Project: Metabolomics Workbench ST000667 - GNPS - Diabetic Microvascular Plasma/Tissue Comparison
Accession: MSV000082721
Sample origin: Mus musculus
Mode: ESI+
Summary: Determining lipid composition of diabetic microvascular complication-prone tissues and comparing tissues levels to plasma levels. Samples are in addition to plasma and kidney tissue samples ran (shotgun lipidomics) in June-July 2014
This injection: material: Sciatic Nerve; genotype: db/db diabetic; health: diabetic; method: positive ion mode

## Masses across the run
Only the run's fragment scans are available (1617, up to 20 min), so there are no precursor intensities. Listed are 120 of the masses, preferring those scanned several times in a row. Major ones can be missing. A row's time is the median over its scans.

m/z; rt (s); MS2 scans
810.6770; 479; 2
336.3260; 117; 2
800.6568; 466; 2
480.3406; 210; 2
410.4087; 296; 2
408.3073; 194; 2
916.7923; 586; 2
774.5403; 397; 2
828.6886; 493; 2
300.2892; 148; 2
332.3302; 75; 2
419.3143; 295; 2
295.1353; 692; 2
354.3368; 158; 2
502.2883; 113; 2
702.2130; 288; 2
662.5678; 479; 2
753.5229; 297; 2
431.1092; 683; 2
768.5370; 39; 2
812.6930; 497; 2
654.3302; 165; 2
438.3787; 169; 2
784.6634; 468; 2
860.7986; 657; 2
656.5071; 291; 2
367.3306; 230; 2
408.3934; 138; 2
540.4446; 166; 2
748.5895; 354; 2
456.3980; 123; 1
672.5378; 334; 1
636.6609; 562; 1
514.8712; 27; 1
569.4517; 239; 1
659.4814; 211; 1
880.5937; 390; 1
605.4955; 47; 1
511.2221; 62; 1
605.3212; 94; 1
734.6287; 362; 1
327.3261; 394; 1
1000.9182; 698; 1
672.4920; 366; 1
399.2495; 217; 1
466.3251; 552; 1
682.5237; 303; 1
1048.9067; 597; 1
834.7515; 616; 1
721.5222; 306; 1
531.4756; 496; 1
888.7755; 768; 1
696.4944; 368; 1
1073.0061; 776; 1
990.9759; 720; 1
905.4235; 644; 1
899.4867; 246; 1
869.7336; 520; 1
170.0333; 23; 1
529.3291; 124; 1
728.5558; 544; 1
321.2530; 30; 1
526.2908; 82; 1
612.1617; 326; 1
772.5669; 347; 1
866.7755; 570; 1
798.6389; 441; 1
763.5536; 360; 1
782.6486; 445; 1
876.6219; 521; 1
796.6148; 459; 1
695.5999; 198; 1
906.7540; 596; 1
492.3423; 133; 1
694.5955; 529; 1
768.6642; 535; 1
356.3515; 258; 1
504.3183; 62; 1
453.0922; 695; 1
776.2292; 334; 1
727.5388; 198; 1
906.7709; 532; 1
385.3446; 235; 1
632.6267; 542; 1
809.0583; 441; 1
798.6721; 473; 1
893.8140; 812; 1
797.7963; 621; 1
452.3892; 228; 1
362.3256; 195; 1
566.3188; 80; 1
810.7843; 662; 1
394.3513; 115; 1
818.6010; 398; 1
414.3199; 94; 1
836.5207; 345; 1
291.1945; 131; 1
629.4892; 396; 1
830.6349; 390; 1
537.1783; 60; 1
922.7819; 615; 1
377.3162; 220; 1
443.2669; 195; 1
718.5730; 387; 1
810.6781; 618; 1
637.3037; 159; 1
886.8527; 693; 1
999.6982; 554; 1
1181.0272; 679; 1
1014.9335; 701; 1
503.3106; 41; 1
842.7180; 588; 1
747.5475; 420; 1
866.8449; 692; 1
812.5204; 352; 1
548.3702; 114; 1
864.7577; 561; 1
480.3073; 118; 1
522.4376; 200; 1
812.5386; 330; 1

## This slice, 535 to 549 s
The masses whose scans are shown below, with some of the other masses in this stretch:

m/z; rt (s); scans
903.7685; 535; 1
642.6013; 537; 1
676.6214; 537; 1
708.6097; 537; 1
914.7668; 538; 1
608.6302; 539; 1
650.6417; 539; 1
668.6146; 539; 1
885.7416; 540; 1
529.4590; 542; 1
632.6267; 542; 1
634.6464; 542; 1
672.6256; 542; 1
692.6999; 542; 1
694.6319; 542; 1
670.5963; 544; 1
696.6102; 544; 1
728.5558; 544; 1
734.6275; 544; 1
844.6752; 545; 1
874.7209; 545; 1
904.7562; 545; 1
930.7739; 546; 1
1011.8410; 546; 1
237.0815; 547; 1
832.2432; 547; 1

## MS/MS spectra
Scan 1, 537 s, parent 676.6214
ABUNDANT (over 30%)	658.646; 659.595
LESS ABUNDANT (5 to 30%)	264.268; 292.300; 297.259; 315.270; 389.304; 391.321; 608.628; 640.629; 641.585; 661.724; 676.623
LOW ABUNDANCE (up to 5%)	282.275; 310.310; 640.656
Ion formula C43H82NO4+; adduct and structure open. (p = 0.99).
Peaks:
264.268: C18H34N+
292.300: C20H38N+
297.259: C22H33+
310.310: C20H40NO+
315.270: C22H35O+
391.321: C25H43O3+
641.585: C43H77O3+ loss of H2O + NH3
659.595: C43H79O4+ loss of NH3
676.623: precursor

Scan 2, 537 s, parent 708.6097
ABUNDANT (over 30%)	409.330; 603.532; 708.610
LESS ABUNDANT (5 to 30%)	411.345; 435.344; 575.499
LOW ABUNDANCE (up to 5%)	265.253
Likely formula C43H78O6 ([M+NH4]+, ion C43H82NO6+). (p = 0.98). Class: Glycerolipids.
Peaks:
265.253: C18H33O+
409.330: C25H45O4+
411.345: C25H47O4+
435.344: C27H47O4+
603.532: C39H71O4+
708.610: precursor

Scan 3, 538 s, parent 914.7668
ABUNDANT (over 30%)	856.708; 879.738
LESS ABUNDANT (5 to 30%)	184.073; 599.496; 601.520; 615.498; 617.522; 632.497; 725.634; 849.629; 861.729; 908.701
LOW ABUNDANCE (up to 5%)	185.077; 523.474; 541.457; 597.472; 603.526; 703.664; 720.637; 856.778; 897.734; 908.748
Ion formula probably C57H102NO7+. What was isolated is the M+2 isotope of that ion. (p = 0.69)

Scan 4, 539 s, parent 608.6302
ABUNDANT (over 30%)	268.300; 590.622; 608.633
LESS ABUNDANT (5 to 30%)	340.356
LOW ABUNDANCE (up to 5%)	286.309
Likely formula C40H81NO2 ([M+H]+, ion C40H82NO2+). (p = 1.00).
Peaks:
268.300: C18H38N+
286.309: C18H40NO+
340.356: C22H46NO+
590.622: C40H80NO+ loss of H2O
608.633: precursor

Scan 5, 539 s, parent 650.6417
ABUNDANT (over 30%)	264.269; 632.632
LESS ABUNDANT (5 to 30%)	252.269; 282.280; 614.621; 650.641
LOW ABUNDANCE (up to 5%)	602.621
Fragments are those of a ceramide. Mass fits Cer 18:1;O2/24:0, C42H83NO3, as [M+H]+. Double-bond positions are not determined.
Peaks:
252.269: C17H34N+
264.269: C18H34N+
282.280: C18H36NO+
614.621: C42H80NO+ loss of 2 H2O
632.632: C42H82NO2+ loss of H2O
650.641: precursor

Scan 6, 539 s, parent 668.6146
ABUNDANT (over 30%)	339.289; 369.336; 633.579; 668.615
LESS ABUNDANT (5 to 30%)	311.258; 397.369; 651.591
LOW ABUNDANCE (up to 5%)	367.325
diacylglycerol; DG 18:1_20:0; C41H78O5; [M+NH4]+. Double-bond positions are not determined.
Peaks:
311.258: C19H35O3+
339.289: C21H39O3+
369.336: C23H45O3+
397.369: C25H49O3+
633.579: C41H77O4+ loss of H2O + NH3
651.591: C41H79O5+ loss of NH3
668.615: precursor

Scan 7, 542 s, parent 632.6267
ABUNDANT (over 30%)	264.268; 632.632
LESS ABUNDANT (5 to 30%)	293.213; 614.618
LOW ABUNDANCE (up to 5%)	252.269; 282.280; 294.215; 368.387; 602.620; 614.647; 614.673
Appears at about the same time as scan 5, and the two masses fit one molecule, C42H83NO3, as [M+H]+ there and [M+H-H2O]+ here. Tentatively the lipid Cer 42:1;O2 (C42H83NO3, [M+H-H2O]+). (p = 0.59).
Peaks:
252.269: C17H34N+
264.268: C18H34N+
282.280: C18H36NO+
602.620: C41H80NO+ loss of CH2O
632.632: precursor

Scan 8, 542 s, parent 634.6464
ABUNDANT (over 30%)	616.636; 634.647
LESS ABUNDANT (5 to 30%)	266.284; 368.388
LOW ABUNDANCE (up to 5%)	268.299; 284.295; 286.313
Ion formula C42H84NO2+; adduct and structure open. (p = 1.00).
Peaks:
266.284: C18H36N+
268.299: C18H38N+
284.295: C18H38NO+
368.388: C24H50NO+
616.636: C42H82NO+ loss of H2O
634.647: precursor

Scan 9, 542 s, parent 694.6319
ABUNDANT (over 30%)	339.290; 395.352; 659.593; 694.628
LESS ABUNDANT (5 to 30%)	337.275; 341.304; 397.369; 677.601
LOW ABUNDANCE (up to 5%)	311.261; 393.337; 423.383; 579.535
Lipid: DG 18:1_22:1 (C43H80O5, [M+NH4]+).
Peaks:
337.275: C21H37O3+
339.290: C21H39O3+
341.304: C21H41O3+
393.337: C25H45O3+
395.352: C25H47O3+
397.369: C25H49O3+
423.383: C27H51O3+
659.593: C43H79O4+ loss of H2O + NH3
694.628: precursor

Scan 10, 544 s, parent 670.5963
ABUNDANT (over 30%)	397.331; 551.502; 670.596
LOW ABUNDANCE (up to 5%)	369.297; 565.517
Likely formula C40H76O6 ([M+NH4]+, ion C40H80NO6+). (p = 0.97).
Peaks:
369.297: C22H41O4+
397.331: C24H45O4+
551.502: C35H67O4+
565.517: C36H69O4+
670.596: precursor

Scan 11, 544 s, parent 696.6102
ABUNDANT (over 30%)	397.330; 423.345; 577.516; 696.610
Likely formula C42H78O6 ([M+NH4]+, ion C42H82NO6+). (p = 0.98). Class: Glycerolipids.
Peaks:
397.330: C24H45O4+
423.345: C26H47O4+
577.516: C37H69O4+
696.610: precursor

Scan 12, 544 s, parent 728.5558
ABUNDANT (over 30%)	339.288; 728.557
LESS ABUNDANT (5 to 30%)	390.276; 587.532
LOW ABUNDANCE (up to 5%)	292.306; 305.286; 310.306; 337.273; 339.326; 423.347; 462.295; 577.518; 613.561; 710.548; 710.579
Likely formula C41H78NO7P ([M+H]+, ion C41H79NO7P+). (p = 0.97).
Peaks:
339.288: C21H39O3+
339.326: C22H43O2+
390.276: C20H41NO4P+
462.295: C23H45NO6P+
577.518: C37H69O4+
728.557: precursor

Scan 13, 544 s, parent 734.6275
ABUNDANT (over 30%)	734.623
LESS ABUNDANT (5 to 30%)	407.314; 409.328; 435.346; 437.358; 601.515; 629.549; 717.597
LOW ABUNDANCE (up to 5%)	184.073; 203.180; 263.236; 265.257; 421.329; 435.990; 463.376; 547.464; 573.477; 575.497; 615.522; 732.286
Ion formula C45H84NO6+; adduct and structure open. (p = 1.00).
Peaks:
263.236: C18H31O+
407.314: C25H43O4+
421.329: C26H45O4+
435.346: C27H47O4+
463.376: C29H51O4+
601.515: C39H69O4+
629.549: C41H73O4+
734.623: precursor

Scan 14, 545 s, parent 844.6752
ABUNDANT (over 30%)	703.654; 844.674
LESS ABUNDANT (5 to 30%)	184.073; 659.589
Ion formula C48H95NO8P+; adduct and structure open. (p = 1.00).
Peaks:
184.073: C5H15NO4P+
844.674: precursor

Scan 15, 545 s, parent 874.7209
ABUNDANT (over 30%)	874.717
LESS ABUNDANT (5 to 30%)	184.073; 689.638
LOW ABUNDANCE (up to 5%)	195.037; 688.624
Fragments are those of a phosphatidylcholine. Mass fits PC 42:0, C50H100NO8P, as [M+H]+. Sum composition; the individual chains are not resolved.
Peaks:
184.073: C5H15NO4P+
874.717: precursor

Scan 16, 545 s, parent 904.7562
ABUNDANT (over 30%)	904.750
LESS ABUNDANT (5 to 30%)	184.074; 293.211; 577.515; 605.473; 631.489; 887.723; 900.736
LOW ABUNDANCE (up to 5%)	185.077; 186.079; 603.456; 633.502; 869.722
Level 3: C55H98O8 | [M+NH4]+ | TG 52:4;O2 or isomer.
Peaks:
293.211: C18H29O3+
577.515: C37H69O4+
631.489: C39H67O6+

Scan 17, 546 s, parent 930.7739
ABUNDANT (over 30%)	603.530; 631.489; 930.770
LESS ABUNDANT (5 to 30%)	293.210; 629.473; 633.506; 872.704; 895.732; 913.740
Precursor ion composition C57H104NO8+; no structure assigned.
Peaks:
293.210: C18H29O3+
629.473: C39H65O6+
631.489: C39H67O6+
633.506: C39H69O6+
872.704: C53H94NO8+ loss of C4H10
895.732: C57H99O7+ loss of H2O + NH3
930.770: precursor

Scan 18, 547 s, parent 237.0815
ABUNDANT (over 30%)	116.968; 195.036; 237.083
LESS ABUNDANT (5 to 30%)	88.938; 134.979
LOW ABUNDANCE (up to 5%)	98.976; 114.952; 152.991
Reads as inorganic or metal-containing ion. (p = 0.93)

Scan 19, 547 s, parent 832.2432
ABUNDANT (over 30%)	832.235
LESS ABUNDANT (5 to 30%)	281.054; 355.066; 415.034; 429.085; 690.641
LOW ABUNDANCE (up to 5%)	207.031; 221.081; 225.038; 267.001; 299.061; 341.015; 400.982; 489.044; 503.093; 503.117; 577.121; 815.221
Reads as siloxane background ion. (p = 0.95)

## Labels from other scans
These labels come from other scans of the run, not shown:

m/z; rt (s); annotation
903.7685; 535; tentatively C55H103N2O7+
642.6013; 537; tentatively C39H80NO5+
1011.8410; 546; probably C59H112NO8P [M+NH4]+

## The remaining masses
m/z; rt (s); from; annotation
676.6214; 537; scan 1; C43H82NO4+
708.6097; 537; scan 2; probably C43H78O6 [M+NH4]+
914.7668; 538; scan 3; perhaps an isotope peak of C57H102NO7+
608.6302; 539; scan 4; probably C40H81NO2 [M+H]+
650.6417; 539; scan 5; Cer 18:1;O2/24:0, C42H83NO3 [M+H]+
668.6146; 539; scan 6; DG 18:1_20:0, C41H78O5 [M+NH4]+
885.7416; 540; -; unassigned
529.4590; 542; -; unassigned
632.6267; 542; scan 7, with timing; probably [M+H-H2O]+ of the molecule that gives 650.6417 (Cer 18:1;O2/24:0)
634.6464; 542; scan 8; C42H84NO2+
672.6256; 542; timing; probably [M+Na]+ of the molecule that gives 650.6417 (Cer 18:1;O2/24:0)
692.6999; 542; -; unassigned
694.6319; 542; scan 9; DG 18:1_22:1, C43H80O5 [M+NH4]+
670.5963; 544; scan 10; probably C40H76O6 [M+NH4]+
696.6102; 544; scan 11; probably C42H78O6 [M+NH4]+
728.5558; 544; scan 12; probably C41H78NO7P [M+H]+
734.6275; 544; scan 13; C45H84NO6+
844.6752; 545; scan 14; C48H95NO8P+
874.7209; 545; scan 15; PC 42:0, C50H100NO8P [M+H]+
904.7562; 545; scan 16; tentatively TG 52:4;O2 or an isomer, C55H98O8 [M+NH4]+
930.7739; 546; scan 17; C57H104NO8+
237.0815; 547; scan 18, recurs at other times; probably an inorganic or metal-containing ion (perhaps background, or a peak's tail)
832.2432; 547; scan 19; probably a siloxane background ion

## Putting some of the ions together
- At 539 s, 3 masses probably come from one molecule, Cer 18:1;O2/24:0 (C42H83NO3): 650.6417 [M+H]+, 672.6256 [M+Na]+ and 632.6267 [M+H-H2O]+.